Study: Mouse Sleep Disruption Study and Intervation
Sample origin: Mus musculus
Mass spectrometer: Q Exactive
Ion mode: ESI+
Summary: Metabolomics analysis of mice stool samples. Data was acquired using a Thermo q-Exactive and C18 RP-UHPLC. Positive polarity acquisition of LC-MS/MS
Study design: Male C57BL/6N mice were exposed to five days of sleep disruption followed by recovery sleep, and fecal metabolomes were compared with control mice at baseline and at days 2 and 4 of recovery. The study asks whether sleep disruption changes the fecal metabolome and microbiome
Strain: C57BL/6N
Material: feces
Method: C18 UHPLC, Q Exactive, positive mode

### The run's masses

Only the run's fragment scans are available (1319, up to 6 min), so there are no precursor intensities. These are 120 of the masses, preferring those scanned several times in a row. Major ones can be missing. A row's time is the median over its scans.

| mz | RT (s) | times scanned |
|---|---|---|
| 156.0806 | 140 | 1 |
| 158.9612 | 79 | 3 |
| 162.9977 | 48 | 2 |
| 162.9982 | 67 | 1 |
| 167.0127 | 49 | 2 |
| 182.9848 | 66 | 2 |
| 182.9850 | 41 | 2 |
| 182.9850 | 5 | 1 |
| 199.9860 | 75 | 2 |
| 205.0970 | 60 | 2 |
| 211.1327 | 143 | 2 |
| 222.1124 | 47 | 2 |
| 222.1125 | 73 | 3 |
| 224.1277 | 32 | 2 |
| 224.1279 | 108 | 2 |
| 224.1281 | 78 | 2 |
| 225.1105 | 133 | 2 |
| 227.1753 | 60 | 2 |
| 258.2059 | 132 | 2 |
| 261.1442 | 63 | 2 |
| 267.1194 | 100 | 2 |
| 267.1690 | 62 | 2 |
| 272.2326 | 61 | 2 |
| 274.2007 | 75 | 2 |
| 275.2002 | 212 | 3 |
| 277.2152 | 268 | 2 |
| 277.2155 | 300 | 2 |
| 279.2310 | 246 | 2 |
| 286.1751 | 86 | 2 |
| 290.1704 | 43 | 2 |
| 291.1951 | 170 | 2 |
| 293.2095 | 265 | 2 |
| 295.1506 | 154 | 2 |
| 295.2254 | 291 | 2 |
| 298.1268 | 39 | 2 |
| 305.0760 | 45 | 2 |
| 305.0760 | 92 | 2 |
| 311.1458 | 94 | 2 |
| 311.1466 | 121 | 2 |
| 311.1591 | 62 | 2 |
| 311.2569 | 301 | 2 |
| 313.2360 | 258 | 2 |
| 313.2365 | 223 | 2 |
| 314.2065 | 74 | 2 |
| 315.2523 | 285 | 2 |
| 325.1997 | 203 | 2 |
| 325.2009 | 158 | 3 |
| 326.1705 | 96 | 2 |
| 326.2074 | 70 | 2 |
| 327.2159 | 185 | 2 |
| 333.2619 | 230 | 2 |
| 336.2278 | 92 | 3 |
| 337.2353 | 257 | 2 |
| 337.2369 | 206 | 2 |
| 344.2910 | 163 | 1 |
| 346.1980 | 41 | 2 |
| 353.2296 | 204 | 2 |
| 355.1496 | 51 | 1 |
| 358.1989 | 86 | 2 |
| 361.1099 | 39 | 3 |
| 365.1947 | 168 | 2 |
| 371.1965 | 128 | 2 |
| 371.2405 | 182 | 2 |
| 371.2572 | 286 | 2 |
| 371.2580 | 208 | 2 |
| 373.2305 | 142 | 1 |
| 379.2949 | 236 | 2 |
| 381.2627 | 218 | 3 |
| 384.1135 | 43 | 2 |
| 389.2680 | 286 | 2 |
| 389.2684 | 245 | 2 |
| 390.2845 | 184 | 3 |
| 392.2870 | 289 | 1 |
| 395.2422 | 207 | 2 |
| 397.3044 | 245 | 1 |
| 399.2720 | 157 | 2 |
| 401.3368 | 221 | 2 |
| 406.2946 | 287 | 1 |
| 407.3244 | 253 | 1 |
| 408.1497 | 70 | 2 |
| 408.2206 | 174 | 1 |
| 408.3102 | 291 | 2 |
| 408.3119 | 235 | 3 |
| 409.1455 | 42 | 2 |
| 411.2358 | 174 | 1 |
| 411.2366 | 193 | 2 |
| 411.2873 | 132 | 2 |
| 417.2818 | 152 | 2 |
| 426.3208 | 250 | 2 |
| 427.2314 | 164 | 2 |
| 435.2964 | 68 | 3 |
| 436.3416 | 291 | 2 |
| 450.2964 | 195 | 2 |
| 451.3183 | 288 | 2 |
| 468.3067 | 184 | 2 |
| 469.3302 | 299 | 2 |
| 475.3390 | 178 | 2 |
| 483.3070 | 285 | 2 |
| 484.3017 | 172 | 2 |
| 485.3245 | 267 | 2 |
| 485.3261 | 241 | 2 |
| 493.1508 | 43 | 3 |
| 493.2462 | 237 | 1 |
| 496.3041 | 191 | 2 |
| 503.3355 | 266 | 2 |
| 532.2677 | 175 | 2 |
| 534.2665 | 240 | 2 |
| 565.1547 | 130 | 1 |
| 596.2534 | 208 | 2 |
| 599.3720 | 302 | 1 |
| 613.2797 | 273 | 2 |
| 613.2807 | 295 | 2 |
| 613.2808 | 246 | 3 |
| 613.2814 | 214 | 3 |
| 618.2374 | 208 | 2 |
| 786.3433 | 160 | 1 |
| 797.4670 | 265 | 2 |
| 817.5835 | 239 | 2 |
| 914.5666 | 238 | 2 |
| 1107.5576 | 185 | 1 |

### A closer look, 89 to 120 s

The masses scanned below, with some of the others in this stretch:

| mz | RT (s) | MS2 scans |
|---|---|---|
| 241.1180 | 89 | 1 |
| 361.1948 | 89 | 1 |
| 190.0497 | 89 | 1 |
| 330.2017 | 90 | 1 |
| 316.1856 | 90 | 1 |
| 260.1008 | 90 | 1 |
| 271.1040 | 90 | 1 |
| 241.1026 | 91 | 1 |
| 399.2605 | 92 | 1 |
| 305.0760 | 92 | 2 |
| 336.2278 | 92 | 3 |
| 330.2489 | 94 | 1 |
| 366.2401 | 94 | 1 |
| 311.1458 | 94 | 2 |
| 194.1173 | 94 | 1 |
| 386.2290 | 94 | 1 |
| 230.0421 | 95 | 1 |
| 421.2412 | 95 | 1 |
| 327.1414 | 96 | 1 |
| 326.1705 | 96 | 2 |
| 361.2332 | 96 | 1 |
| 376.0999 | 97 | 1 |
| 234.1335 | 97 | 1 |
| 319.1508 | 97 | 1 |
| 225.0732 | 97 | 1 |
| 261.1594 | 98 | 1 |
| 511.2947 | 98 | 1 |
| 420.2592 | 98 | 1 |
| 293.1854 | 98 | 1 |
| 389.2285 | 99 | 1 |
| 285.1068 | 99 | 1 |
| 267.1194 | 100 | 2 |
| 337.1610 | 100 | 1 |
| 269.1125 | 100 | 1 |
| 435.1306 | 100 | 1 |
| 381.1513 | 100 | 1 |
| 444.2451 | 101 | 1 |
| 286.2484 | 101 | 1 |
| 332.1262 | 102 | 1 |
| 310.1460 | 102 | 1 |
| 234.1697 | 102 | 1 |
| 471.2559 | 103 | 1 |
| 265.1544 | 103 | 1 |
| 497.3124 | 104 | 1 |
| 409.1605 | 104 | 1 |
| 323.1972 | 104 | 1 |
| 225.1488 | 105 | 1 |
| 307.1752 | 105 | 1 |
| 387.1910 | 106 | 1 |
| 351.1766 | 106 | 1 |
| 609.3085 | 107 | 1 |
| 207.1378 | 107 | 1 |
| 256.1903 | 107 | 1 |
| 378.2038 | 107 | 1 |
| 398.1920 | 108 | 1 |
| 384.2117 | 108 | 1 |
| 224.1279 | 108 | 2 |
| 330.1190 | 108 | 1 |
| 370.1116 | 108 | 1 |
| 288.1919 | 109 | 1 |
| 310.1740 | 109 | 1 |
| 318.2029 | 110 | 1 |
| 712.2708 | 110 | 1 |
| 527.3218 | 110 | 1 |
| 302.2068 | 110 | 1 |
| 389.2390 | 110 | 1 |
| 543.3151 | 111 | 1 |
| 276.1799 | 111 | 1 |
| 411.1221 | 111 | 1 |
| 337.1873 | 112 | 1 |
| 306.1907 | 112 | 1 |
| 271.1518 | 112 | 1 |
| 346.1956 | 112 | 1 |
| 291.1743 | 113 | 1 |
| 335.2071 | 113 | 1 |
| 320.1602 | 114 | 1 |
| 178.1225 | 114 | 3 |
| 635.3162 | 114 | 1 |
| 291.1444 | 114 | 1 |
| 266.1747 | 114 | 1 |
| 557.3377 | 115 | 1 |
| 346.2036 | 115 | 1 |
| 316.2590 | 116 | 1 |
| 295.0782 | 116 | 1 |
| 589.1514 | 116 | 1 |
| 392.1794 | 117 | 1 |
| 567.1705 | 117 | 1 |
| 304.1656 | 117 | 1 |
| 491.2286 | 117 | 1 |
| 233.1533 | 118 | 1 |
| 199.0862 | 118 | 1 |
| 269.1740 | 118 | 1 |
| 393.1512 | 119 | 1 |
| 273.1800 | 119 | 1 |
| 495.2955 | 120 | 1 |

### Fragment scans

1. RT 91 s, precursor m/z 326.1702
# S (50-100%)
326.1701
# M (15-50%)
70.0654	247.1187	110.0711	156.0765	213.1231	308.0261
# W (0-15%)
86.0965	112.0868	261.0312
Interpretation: Ion C15H24N3O5+, likely [M+H]+ of C15H23N3O5; structure open. A better scan would help confirm this.
Annotated peaks: m/z 70.0654 C4H8N+ | m/z 86.0965 C5H12N+ | m/z 110.0711 C5H8N3+ | m/z 112.0868 C5H10N3+ | m/z 156.0765 C6H10N3O2+ | m/z 213.1231 C10H17N2O3+ | m/z 247.1187 C14H17NO3+• | m/z 326.1701 C15H24N3O5+ precursor

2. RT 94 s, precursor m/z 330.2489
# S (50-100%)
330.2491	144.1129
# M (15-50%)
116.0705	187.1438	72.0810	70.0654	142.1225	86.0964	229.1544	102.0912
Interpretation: Best ion formula, uncertain: C15H32N5O3+.
Annotated peaks: m/z 70.0654 C4H8N+ | m/z 72.0810 C4H10N+ | m/z 86.0964 C5H12N+ | m/z 102.0912 C5H12NO+ | m/z 116.0705 C5H10NO2+ | m/z 142.1225 C8H16NO+ | m/z 144.1129 C6H14N3O+ | m/z 187.1438 C9H19N2O2+ | m/z 229.1544 C11H21N2O3+ | m/z 330.2491 C15H32N5O3+ precursor

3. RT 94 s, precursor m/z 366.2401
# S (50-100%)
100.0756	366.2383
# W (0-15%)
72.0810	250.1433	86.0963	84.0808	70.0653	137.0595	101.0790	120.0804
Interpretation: Ion C19H32N3O4+, likely [M+H]+ of C19H31N3O4; structure open. Likely class: Phenols.
Ranked candidates for C19H31N3O4 [M+H]+: COc1cc(CCC(=O)NCCCCNCCCNC(C)=O)ccc1O (in silico), p=19% | something else, p=81%
Annotated peaks: m/z 70.0653 C4H8N+ | m/z 72.0810 C4H10N+ | m/z 84.0808 C5H10N+ | m/z 86.0963 C5H12N+ | m/z 100.0756 C5H10NO+ | m/z 120.0804 C8H10N+ | m/z 137.0595 C8H9O2+ | m/z 250.1433 C14H20NO3+ | m/z 366.2383 C19H32N3O4+ precursor

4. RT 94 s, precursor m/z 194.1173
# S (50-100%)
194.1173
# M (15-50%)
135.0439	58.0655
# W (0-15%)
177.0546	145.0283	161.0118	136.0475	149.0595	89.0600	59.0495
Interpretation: The ion is C11H16NO2+.
Ranked candidates for C11H16NO2 [M]+: (4-carboxyphenyl)methyl-trimethylazanium, C[N+](C)(C)Cc1ccc(C(=O)O)cc1, p=15% | something else, p=85%
Annotated peaks: m/z 58.0655 C3H8N+ | m/z 59.0495 C3H7O+ | m/z 135.0439 C8H7O2+ loss of C3H9N | m/z 149.0595 C9H9O2+ loss of C2H7N | m/z 194.1173 C11H16NO2+ precursor

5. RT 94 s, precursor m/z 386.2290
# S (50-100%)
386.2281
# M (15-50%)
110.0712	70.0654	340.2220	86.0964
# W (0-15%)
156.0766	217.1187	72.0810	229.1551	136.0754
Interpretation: Ion C18H32N3O6+, likely [M+H]+ of C18H31N3O6; structure open.
Annotated peaks: m/z 70.0654 C4H8N+ | m/z 72.0810 C4H10N+ | m/z 86.0964 C5H12N+ | m/z 110.0712 C5H8N3+ | m/z 136.0754 C8H10NO+ | m/z 156.0766 C6H10N3O2+ | m/z 217.1187 C9H17N2O4+ | m/z 229.1551 C11H21N2O3+ | m/z 340.2220 C17H30N3O4+ loss of CH2O2 | m/z 386.2281 C18H32N3O6+ precursor

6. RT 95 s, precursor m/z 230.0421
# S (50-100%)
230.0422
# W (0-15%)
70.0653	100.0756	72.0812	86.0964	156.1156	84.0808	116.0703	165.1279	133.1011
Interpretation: Ranked ion formulas (unconfirmed): C5H13NO7P+ 0.18. By mass alone: 116.0703 C5H10NO2+, 72.0812 C4H10N+, 70.0653 C4H8N+.

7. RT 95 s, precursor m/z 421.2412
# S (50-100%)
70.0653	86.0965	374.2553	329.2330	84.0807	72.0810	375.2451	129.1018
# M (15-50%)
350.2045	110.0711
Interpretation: By mass alone: 86.0965 C5H12N+, 84.0807 C5H10N+, 72.0810 C4H10N+, 70.0653 C4H8N+.

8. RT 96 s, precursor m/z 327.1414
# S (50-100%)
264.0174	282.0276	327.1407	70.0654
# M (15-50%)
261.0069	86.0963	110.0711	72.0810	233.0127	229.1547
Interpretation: By mass alone: 86.0963 C5H12N+, 72.0810 C4H10N+, 70.0654 C4H8N+.

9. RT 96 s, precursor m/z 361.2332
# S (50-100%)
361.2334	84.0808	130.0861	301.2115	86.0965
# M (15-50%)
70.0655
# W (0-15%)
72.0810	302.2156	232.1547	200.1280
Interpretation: Ion C17H33N2O6+, likely [M+H]+ of C17H32N2O6; structure open.
Annotated peaks: m/z 70.0655 C4H8N+ | m/z 72.0810 C4H10N+ | m/z 84.0808 C5H10N+ | m/z 86.0965 C5H12N+ | m/z 130.0861 C6H12NO2+ | m/z 200.1280 C10H18NO3+ | m/z 232.1547 C11H22NO4+ | m/z 301.2115 C15H29N2O4+ loss of C2H4O2 | m/z 361.2334 C17H33N2O6+ precursor

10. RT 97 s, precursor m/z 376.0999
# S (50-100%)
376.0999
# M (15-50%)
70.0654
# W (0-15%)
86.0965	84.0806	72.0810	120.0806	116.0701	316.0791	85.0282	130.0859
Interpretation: Precursor loses C2H4O2 to 316.0791. By mass alone: 120.0806 C8H10N+, 116.0701 C5H10NO2+, 86.0965 C5H12N+, 85.0282 C4H5O2+, 84.0806 C5H10N+, 72.0810 C4H10N+, 70.0654 C4H8N+.

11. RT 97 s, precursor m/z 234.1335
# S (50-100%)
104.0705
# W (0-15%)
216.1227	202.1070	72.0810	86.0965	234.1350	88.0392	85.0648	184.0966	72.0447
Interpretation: Tentatively Methyl pantothenate, COC(=O)CCNC(=O)C(O)C(C)(C)CO (C10H19NO5, [M+H]+).
Ranked candidates for C10H19NO5 [M+H]+: Methyl pantothenate, COC(=O)CCNC(=O)C(O)C(C)(C)CO, p=62% | something else, p=38%
Annotated peaks: m/z 72.0447 C3H6NO+ | m/z 72.0810 C4H10N+ | m/z 85.0648 C5H9O+ | m/z 86.0965 C5H12N+ | m/z 88.0392 C3H6NO2+ | m/z 104.0705 C4H10NO2+ | m/z 184.0966 C9H14NO3+ | m/z 202.1070 C9H16NO4+ loss of CH4O | m/z 216.1227 C10H18NO4+ loss of H2O | m/z 234.1350 C10H20NO5+ precursor

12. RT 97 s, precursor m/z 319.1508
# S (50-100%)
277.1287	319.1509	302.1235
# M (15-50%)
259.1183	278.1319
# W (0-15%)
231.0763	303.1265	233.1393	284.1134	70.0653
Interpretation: Best ion formula, uncertain: C14H19N6O3+.
Annotated peaks: m/z 70.0653 C4H8N+ | m/z 231.0763 C12H11N2O3+ loss of C2H8N4 | m/z 233.1393 C12H17N4O+ loss of C2H2N2O2 | m/z 259.1183 C13H15N4O2+ loss of CH4N2O | m/z 277.1287 C13H17N4O3+ loss of CH2N2 | m/z 284.1134 C14H14N5O2+ loss of H2O + NH3 | m/z 302.1235 C14H16N5O3+ loss of NH3 | m/z 319.1509 C14H19N6O3+ precursor

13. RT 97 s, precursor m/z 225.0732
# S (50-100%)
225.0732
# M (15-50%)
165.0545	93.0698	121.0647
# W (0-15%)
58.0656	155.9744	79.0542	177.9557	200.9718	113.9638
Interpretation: By mass alone: 93.0698 C7H9+, 79.0542 C6H7+.

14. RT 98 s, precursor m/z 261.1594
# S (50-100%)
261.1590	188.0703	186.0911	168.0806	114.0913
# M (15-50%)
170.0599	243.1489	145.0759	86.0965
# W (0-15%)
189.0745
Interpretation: The ion is C15H21N2O2+.
Annotated peaks: m/z 86.0965 C5H12N+ | m/z 114.0913 C6H12NO+ | m/z 145.0759 C9H9N2+ | m/z 168.0806 C12H10N+ | m/z 186.0911 C12H12NO+ loss of C3H9NO | m/z 188.0703 C11H10NO2+ loss of C4H11N | m/z 243.1489 C15H19N2O+ loss of H2O | m/z 261.1590 C15H21N2O2+ precursor

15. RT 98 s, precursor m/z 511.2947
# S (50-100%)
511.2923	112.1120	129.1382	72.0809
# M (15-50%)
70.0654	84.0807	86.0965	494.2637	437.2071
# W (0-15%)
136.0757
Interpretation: Best ion formula, uncertain: C28H39N4O5+.
Annotated peaks: m/z 70.0654 C4H8N+ | m/z 72.0809 C4H10N+ | m/z 84.0807 C5H10N+ | m/z 86.0965 C5H12N+ | m/z 112.1120 C7H14N+ | m/z 129.1382 C7H17N2+ | m/z 136.0757 C8H10NO+ | m/z 437.2071 C25H29N2O5+ loss of C3H10N2 | m/z 494.2637 C28H36N3O5+ loss of NH3 | m/z 511.2923 C28H39N4O5+ precursor

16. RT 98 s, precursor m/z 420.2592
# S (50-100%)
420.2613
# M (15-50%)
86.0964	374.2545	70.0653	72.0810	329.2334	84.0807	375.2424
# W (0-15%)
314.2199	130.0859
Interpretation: Precursor loses CH2O2 to 374.2545. By mass alone: 86.0964 C5H12N+, 84.0807 C5H10N+, 72.0810 C4H10N+, 70.0653 C4H8N+.

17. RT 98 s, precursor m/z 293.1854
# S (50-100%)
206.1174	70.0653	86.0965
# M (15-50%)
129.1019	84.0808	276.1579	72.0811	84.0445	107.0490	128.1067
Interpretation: The ion is C16H25N2O3+.
Annotated peaks: m/z 70.0653 C4H8N+ | m/z 72.0811 C4H10N+ | m/z 84.0445 C4H6NO+ | m/z 84.0808 C5H10N+ | m/z 86.0965 C5H12N+ | m/z 107.0490 C7H7O+ | m/z 128.1067 C7H14NO+ | m/z 129.1019 C6H13N2O+ | m/z 206.1174 C12H16NO2+ loss of C4H9NO | m/z 276.1579 C16H22NO3+ loss of NH3

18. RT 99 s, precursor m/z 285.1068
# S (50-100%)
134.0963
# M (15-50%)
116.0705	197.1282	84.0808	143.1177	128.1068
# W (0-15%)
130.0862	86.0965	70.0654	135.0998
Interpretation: Ranked ion formulas (unconfirmed): C12H17N2O6+ 0.77. If right, neutral C12H16N2O6, [M+H]+. If C12H17N2O6+: assigned ions: 197.1282 C10H17N2O2+, 134.0963 C9H12N+, 130.0862 C6H12NO2+, 128.1068 C7H14NO+, 116.0705 C5H10NO2+, 86.0965 C5H12N+, 84.0808 C5H10N+, 70.0654 C4H8N+.

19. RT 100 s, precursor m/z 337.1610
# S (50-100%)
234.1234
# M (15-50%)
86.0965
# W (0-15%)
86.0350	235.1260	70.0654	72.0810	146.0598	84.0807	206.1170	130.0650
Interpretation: Reads as metal adduct ion.

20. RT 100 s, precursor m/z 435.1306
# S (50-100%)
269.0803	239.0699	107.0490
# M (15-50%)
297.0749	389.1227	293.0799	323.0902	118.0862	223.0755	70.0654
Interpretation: Ranked ion formulas (unconfirmed): C21H24ClN2O6+ 0.25. By mass alone: 118.0862 C5H12NO2+, 70.0654 C4H8N+.

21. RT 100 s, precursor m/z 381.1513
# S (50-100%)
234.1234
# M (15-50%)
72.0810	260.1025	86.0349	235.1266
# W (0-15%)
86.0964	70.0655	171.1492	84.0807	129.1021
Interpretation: By mass alone: 86.0964 C5H12N+, 84.0807 C5H10N+, 72.0810 C4H10N+, 70.0655 C4H8N+.

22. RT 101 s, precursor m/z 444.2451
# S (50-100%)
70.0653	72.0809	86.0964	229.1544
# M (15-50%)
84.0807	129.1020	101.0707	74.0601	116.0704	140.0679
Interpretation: Ion C19H34N5O7+, likely [M+H]+ of C19H33N5O7; structure open.
Annotated peaks: m/z 70.0653 C4H8N+ | m/z 72.0809 C4H10N+ | m/z 74.0601 C3H8NO+ | m/z 84.0807 C5H10N+ | m/z 86.0964 C5H12N+ | m/z 101.0707 C4H9N2O+ | m/z 116.0704 C5H10NO2+ | m/z 129.1020 C6H13N2O+ | m/z 229.1544 C11H21N2O3+

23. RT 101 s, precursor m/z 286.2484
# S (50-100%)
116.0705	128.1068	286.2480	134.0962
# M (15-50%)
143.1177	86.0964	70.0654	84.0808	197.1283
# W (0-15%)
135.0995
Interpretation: Formula only (level 4): C15H31N3O2, [M+H]+.
Annotated peaks: m/z 70.0654 C4H8N+ | m/z 84.0808 C5H10N+ | m/z 86.0964 C5H12N+ | m/z 116.0705 C5H10NO2+ | m/z 128.1068 C7H14NO+ | m/z 134.0962 C9H12N+ | m/z 143.1177 C7H15N2O+ | m/z 286.2480 C15H32N3O2+ precursor

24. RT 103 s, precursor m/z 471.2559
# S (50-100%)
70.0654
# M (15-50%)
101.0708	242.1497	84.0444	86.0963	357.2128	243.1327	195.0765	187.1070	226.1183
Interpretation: Ion C20H35N6O7+, likely [M+H]+ of C20H34N6O7; structure open.
Ranked candidates for C20H34N6O7 [M+H]+: CC(C)CC(NC(=O)C(CCC(N)=O)NC(=O)C1CCCN1C(=O)C(N)CC(N)=O)C(=O)O (in silico), p=9% | CCC(C)C(NC(=O)C(CCC(N)=O)NC(=O)C1CCCN1C(=O)C(N)CC(N)=O)C(=O)O (in silico), p=4% | something else, p=87%
Annotated peaks: m/z 70.0654 C4H8N+ | m/z 84.0444 C4H6NO+ | m/z 86.0963 C5H12N+ | m/z 101.0708 C4H9N2O+ | m/z 187.1070 C8H15N2O3+ | m/z 195.0765 C9H11N2O3+ | m/z 226.1183 C10H16N3O3+ | m/z 242.1497 C11H20N3O3+ | m/z 243.1327 C11H19N2O4+ | m/z 357.2128 C16H29N4O5+

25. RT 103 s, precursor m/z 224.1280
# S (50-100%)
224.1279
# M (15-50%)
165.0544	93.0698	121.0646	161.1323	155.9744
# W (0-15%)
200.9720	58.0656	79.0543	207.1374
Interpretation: The ion is C12H18NO3+.
Annotated peaks: m/z 58.0656 C3H8N+ | m/z 79.0543 C6H7+ | m/z 93.0698 C7H9+ | m/z 121.0646 C8H9O+ | m/z 165.0544 C9H9O3+ loss of C3H9N | m/z 224.1279 C12H18NO3+ precursor

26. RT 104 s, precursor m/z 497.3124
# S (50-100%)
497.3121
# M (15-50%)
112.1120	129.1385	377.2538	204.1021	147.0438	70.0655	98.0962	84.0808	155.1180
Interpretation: Ion C28H41N4O4+, likely [M+H]+ of C28H40N4O4; structure open.
Ranked candidates for C28H40N4O4 [M+H]+: O=C1CC(c2ccc(O)cc2)NCCCNCCCCN(C(=O)CCc2ccc(O)cc2)CCCN1 (in silico), p=20% | something else, p=80%
Annotated peaks: m/z 70.0655 C4H8N+ | m/z 84.0808 C5H10N+ | m/z 98.0962 C6H12N+ | m/z 112.1120 C7H14N+ | m/z 129.1385 C7H17N2+ | m/z 147.0438 C9H7O2+ | m/z 155.1180 C8H15N2O+ | m/z 204.1021 C12H14NO2+ | m/z 377.2538 C20H33N4O3+ | m/z 497.3121 C28H41N4O4+ precursor

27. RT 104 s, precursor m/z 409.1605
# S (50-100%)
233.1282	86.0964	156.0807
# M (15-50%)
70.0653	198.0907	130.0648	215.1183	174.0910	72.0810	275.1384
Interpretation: Ranked ion formulas (unconfirmed): C19H25N2O8+ 0.36; C20H29N2O3S2+ 0.10. Precursor loses C6H8O6 to 233.1282. By mass alone: 156.0807 C11H10N+, 130.0648 C9H8N+, 86.0964 C5H12N+, 72.0810 C4H10N+, 70.0653 C4H8N+.

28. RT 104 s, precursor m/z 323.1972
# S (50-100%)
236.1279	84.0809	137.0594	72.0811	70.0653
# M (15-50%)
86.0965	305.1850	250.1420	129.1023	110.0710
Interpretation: Best ion formula, uncertain: C17H27N2O4+. This spectrum alone may not be enough to confirm it.
Annotated peaks: m/z 70.0653 C4H8N+ | m/z 72.0811 C4H10N+ | m/z 84.0809 C5H10N+ | m/z 86.0965 C5H12N+ | m/z 129.1023 C6H13N2O+ | m/z 137.0594 C8H9O2+ | m/z 236.1279 C13H18NO3+ loss of C4H9NO | m/z 250.1420 C14H20NO3+ loss of C3H7NO | m/z 305.1850 C17H25N2O3+ loss of H2O

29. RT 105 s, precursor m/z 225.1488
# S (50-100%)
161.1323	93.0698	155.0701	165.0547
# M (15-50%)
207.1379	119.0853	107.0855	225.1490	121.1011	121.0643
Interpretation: The ion is C13H21O3+.
Annotated peaks: m/z 93.0698 C7H9+ | m/z 107.0855 C8H11+ | m/z 119.0853 C9H11+ | m/z 121.0643 C8H9O+ | m/z 155.0701 C8H11O3+ loss of C5H10 | m/z 161.1323 C12H17+ loss of CH2O2 + H2O | m/z 207.1379 C13H19O2+ loss of H2O | m/z 225.1490 C13H21O3+ precursor

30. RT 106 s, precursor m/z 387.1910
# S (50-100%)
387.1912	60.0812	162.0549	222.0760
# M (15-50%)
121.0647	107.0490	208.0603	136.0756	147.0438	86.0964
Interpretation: Ion C21H27N2O5+, likely [M]+ of C21H27N2O5; structure open.
Ranked candidates for C21H27N2O5 [M]+: C[N+](C)(C)C(Cc1ccc(O)cc1)C(=O)NC(Cc1ccc(O)cc1)C(=O)O (in silico), p=22% | something else, p=78%
Annotated peaks: m/z 60.0812 C3H10N+ | m/z 86.0964 C5H12N+ | m/z 107.0490 C7H7O+ | m/z 121.0647 C8H9O+ | m/z 136.0756 C8H10NO+ | m/z 147.0438 C9H7O2+ | m/z 162.0549 C9H8NO2+ | m/z 208.0603 C10H10NO4+ | m/z 222.0760 C11H12NO4+ | m/z 387.1912 C21H27N2O5+ precursor

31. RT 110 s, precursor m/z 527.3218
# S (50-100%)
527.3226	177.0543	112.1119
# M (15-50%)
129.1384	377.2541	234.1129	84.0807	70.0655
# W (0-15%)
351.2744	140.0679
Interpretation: Ion C29H43N4O5+, likely [M+H]+ of C29H42N4O5; structure open.
Annotated peaks: m/z 70.0655 C4H8N+ | m/z 84.0807 C5H10N+ | m/z 112.1119 C7H14N+ | m/z 129.1384 C7H17N2+ | m/z 177.0543 C10H9O3+ | m/z 234.1129 C13H16NO3+ | m/z 351.2744 C19H35N4O2+ | m/z 377.2541 C20H33N4O3+ | m/z 527.3226 C29H43N4O5+ precursor

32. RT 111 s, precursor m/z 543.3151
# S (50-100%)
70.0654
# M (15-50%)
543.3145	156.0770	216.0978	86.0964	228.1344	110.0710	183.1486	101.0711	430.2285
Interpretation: Ion C24H43N6O8+, likely [M+H]+ of C24H42N6O8; structure open. Likely class: Polypeptides.
Annotated peaks: m/z 70.0654 C4H8N+ | m/z 86.0964 C5H12N+ | m/z 101.0711 C4H9N2O+ | m/z 110.0710 C5H8N3+ | m/z 156.0770 C6H10N3O2+ | m/z 183.1486 C10H19N2O+ | m/z 216.0978 C8H14N3O4+ | m/z 228.1344 C10H18N3O3+ | m/z 430.2285 C18H32N5O7+ | m/z 543.3145 C24H43N6O8+ precursor

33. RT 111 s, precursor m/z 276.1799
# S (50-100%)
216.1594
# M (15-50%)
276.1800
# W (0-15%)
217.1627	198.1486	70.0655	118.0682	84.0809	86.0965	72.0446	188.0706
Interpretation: Ion C13H26NO5+, likely [M+H]+ of C13H25NO5; structure open.
Annotated peaks: m/z 70.0655 C4H8N+ | m/z 72.0446 C3H6NO+ | m/z 84.0809 C5H10N+ | m/z 86.0965 C5H12N+ | m/z 198.1486 C11H20NO2+ loss of C2H6O3 | m/z 216.1594 C11H22NO3+ loss of C2H4O2 | m/z 276.1800 C13H26NO5+ precursor

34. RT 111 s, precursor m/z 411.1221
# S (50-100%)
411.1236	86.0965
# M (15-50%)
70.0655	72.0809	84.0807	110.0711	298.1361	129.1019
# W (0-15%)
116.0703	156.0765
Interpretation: By mass alone: 116.0703 C5H10NO2+, 86.0965 C5H12N+, 84.0807 C5H10N+, 72.0809 C4H10N+, 70.0655 C4H8N+.

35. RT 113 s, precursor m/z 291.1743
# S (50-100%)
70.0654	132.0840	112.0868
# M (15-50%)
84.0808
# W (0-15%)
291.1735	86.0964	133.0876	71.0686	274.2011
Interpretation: Ion C13H27N2O3S+, likely [M+H]+ of C13H26N2O3S; structure open. Likely class: Carboxylic acids and derivatives.
Annotated peaks: m/z 70.0654 C4H8N+ | m/z 84.0808 C5H10N+ | m/z 86.0964 C5H12N+ | m/z 132.0840 C6H14NS+ | m/z 291.1735 C13H27N2O3S+ precursor

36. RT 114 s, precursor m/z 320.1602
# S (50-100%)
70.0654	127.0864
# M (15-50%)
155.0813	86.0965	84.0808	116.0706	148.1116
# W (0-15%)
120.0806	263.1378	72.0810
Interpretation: The ion is C16H22N3O4+.
Annotated peaks: m/z 70.0654 C4H8N+ | m/z 72.0810 C4H10N+ | m/z 84.0808 C5H10N+ | m/z 86.0965 C5H12N+ | m/z 116.0706 C5H10NO2+ | m/z 120.0806 C8H10N+ | m/z 127.0864 C6H11N2O+ | m/z 148.1116 C10H14N+ | m/z 155.0813 C7H11N2O2+ | m/z 263.1378 C14H19N2O3+ loss of C2H3NO

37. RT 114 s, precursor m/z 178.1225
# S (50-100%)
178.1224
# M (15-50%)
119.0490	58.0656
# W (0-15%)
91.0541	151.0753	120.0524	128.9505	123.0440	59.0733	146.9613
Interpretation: The ion is C11H16NO+.
Ranked candidates for C11H16NO [M]+: (3-formylphenyl)methyl-trimethylazanium, C[N+](C)(C)Cc1cccc(C=O)c1, p=34% | (2-formylphenyl)methyl-trimethylazanium, C[N+](C)(C)Cc1ccccc1C=O, p=27% | trimethyl(phenacyl)azanium, C[N+](C)(C)CC(=O)c1ccccc1, p=16% | (4-formylphenyl)methyl-trimethylazanium, C[N+](C)(C)Cc1ccc(C=O)cc1, p=4% | something else, p=19%
Annotated peaks: m/z 58.0656 C3H8N+ | m/z 91.0541 C7H7+ loss of C4H9NO | m/z 119.0490 C8H7O+ loss of C3H9N | m/z 178.1224 C11H16NO+ precursor

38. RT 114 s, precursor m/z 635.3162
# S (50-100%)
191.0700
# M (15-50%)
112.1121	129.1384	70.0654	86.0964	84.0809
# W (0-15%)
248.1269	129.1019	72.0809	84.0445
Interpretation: By mass alone: 129.1384 C7H17N2+, 112.1121 C7H14N+, 86.0964 C5H12N+, 84.0809 C5H10N+, 84.0445 C4H6NO+, 72.0809 C4H10N+, 70.0654 C4H8N+.

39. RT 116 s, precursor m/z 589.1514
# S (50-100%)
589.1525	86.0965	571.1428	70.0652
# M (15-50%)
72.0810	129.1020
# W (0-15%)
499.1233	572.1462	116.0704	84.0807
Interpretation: Precursor loses H2O to 571.1428. By mass alone: 116.0704 C5H10NO2+, 86.0965 C5H12N+, 84.0807 C5H10N+, 72.0810 C4H10N+, 70.0652 C4H8N+.

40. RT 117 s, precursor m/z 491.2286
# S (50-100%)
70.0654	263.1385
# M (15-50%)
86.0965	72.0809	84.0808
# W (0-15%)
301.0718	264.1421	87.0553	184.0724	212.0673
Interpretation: Ion C22H31N6O7+, likely [M+H]+ of C22H30N6O7; structure open.
Ranked candidates for C22H30N6O7 [M+H]+: NC(=O)CC(N)C(=O)NC(CC(N)=O)C(=O)N1CCCC1C(=O)NC(Cc1ccccc1)C(=O)O (in silico), p=21% | something else, p=79%
Annotated peaks: m/z 70.0654 C4H8N+ | m/z 72.0809 C4H10N+ | m/z 84.0808 C5H10N+ | m/z 86.0965 C5H12N+ | m/z 87.0553 C3H7N2O+ | m/z 212.0673 C8H10N3O4+ | m/z 263.1385 C14H19N2O3+ | m/z 301.0718 C16H13O6+

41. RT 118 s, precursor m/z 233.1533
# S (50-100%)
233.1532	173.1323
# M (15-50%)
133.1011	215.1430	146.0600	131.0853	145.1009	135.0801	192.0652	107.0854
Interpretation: The ion is C15H21O2+.
Annotated peaks: m/z 107.0854 C8H11+ | m/z 131.0853 C10H11+ | m/z 133.1011 C10H13+ | m/z 135.0801 C9H11O+ loss of C6H10O | m/z 145.1009 C11H13+ loss of C4H8O2 | m/z 173.1323 C13H17+ loss of C2H4O2 | m/z 215.1430 C15H19O+ loss of H2O | m/z 233.1532 C15H21O2+ precursor

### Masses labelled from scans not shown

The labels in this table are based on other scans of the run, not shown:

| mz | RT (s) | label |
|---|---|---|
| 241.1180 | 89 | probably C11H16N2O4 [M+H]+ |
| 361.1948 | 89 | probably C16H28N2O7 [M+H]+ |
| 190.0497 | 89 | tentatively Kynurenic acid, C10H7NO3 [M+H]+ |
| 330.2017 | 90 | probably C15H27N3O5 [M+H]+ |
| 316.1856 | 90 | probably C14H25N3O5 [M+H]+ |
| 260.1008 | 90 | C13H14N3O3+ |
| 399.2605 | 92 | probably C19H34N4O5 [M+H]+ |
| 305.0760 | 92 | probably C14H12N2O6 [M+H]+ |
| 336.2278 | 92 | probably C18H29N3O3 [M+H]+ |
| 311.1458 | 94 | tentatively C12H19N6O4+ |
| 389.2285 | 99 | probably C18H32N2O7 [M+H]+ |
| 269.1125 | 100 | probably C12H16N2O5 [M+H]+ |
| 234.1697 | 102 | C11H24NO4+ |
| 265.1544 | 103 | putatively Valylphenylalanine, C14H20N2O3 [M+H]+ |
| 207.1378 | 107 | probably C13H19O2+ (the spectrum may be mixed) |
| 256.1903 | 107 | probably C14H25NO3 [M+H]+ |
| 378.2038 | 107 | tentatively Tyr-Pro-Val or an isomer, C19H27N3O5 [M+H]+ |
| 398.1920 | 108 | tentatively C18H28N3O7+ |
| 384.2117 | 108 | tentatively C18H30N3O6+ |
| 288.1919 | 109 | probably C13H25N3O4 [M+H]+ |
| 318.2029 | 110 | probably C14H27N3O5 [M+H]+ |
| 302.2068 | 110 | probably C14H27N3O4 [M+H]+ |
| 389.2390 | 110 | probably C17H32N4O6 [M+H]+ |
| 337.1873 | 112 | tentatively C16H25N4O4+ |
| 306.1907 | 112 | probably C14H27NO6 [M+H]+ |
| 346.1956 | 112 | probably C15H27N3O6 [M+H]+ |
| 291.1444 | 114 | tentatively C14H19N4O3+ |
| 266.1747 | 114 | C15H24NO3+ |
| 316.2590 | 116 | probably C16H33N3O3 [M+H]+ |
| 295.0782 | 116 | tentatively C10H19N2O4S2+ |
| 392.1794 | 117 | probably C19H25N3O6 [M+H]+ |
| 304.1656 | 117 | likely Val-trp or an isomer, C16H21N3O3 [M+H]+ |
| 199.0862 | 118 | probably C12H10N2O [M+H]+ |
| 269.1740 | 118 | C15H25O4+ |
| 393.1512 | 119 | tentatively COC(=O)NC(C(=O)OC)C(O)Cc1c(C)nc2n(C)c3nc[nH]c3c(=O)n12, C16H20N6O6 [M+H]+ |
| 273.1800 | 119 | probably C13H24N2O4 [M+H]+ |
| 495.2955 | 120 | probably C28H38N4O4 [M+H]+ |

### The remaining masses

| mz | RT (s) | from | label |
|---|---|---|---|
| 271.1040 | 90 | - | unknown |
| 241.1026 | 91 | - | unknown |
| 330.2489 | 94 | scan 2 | tentatively C15H32N5O3+ |
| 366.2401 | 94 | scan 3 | probably C19H31N3O4 [M+H]+ |
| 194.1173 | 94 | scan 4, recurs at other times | C11H16NO2+ (perhaps background, or a peak's tail) |
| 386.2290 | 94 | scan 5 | probably C18H31N3O6 [M+H]+ |
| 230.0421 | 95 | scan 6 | unknown |
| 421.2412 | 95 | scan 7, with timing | probably [M+Na]+ of the molecule that gives 399.2605 (C19H34N4O5) |
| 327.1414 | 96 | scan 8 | unknown |
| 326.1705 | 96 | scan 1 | probably C15H23N3O5 [M+H]+ |
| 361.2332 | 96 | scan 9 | probably C17H32N2O6 [M+H]+ |
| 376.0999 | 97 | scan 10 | unknown |
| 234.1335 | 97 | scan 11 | tentatively Methyl pantothenate, C10H19NO5 [M+H]+ |
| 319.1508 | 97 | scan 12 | tentatively C14H19N6O3+ |
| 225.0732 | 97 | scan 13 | unknown |
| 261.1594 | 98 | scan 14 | C15H21N2O2+ |
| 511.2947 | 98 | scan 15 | tentatively C28H39N4O5+ |
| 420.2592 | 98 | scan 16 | unknown |
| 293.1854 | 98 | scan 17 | C16H25N2O3+ |
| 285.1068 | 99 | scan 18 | unknown |
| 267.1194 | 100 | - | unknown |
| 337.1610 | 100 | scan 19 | probably a metal adduct ion |
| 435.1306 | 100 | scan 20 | unknown |
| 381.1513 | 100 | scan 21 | unknown |
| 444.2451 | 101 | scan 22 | probably C19H33N5O7 [M+H]+ |
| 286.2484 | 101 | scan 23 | probably C15H31N3O2 [M+H]+ |
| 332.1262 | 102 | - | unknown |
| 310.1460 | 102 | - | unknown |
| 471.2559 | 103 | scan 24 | probably C20H34N6O7 [M+H]+ |
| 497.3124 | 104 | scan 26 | probably C28H40N4O4 [M+H]+ |
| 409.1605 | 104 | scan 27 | unknown |
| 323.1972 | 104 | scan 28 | tentatively C17H27N2O4+ |
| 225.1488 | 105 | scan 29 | C13H21O3+ |
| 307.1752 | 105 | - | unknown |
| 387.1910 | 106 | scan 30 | probably C21H27N2O5 [M]+ |
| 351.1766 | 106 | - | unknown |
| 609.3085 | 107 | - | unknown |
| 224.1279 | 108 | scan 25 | C12H18NO3+ |
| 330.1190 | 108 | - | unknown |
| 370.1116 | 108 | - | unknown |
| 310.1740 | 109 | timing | probably [M+Na]+ of the molecule that gives 288.1919 (C13H25N3O4) |
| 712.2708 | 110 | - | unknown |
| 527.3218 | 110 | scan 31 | probably C29H42N4O5 [M+H]+ |
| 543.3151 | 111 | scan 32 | probably C24H42N6O8 [M+H]+ |
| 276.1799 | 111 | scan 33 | probably C13H25NO5 [M+H]+ |
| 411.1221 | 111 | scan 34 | unknown |
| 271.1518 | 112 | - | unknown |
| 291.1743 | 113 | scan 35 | probably C13H26N2O3S [M+H]+ |
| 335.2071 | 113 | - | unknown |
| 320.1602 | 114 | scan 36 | C16H22N3O4+ |
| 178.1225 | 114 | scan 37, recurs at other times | C11H16NO+ (perhaps background, or a peak's tail) |
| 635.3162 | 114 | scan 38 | unknown |
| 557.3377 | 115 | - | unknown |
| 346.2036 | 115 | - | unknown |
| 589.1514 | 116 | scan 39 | unknown |
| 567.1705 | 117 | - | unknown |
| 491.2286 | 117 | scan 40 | probably C22H30N6O7 [M+H]+ |
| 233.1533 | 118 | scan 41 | C15H21O2+ |

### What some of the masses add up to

- At 92 s, 2 masses probably come from one molecule, C19H34N4O5: 399.2605 [M+H]+ and 421.2412 [M+Na]+.
- At 109 s, 2 masses probably come from one molecule, C13H25N3O4: 288.1919 [M+H]+ and 310.1740 [M+Na]+.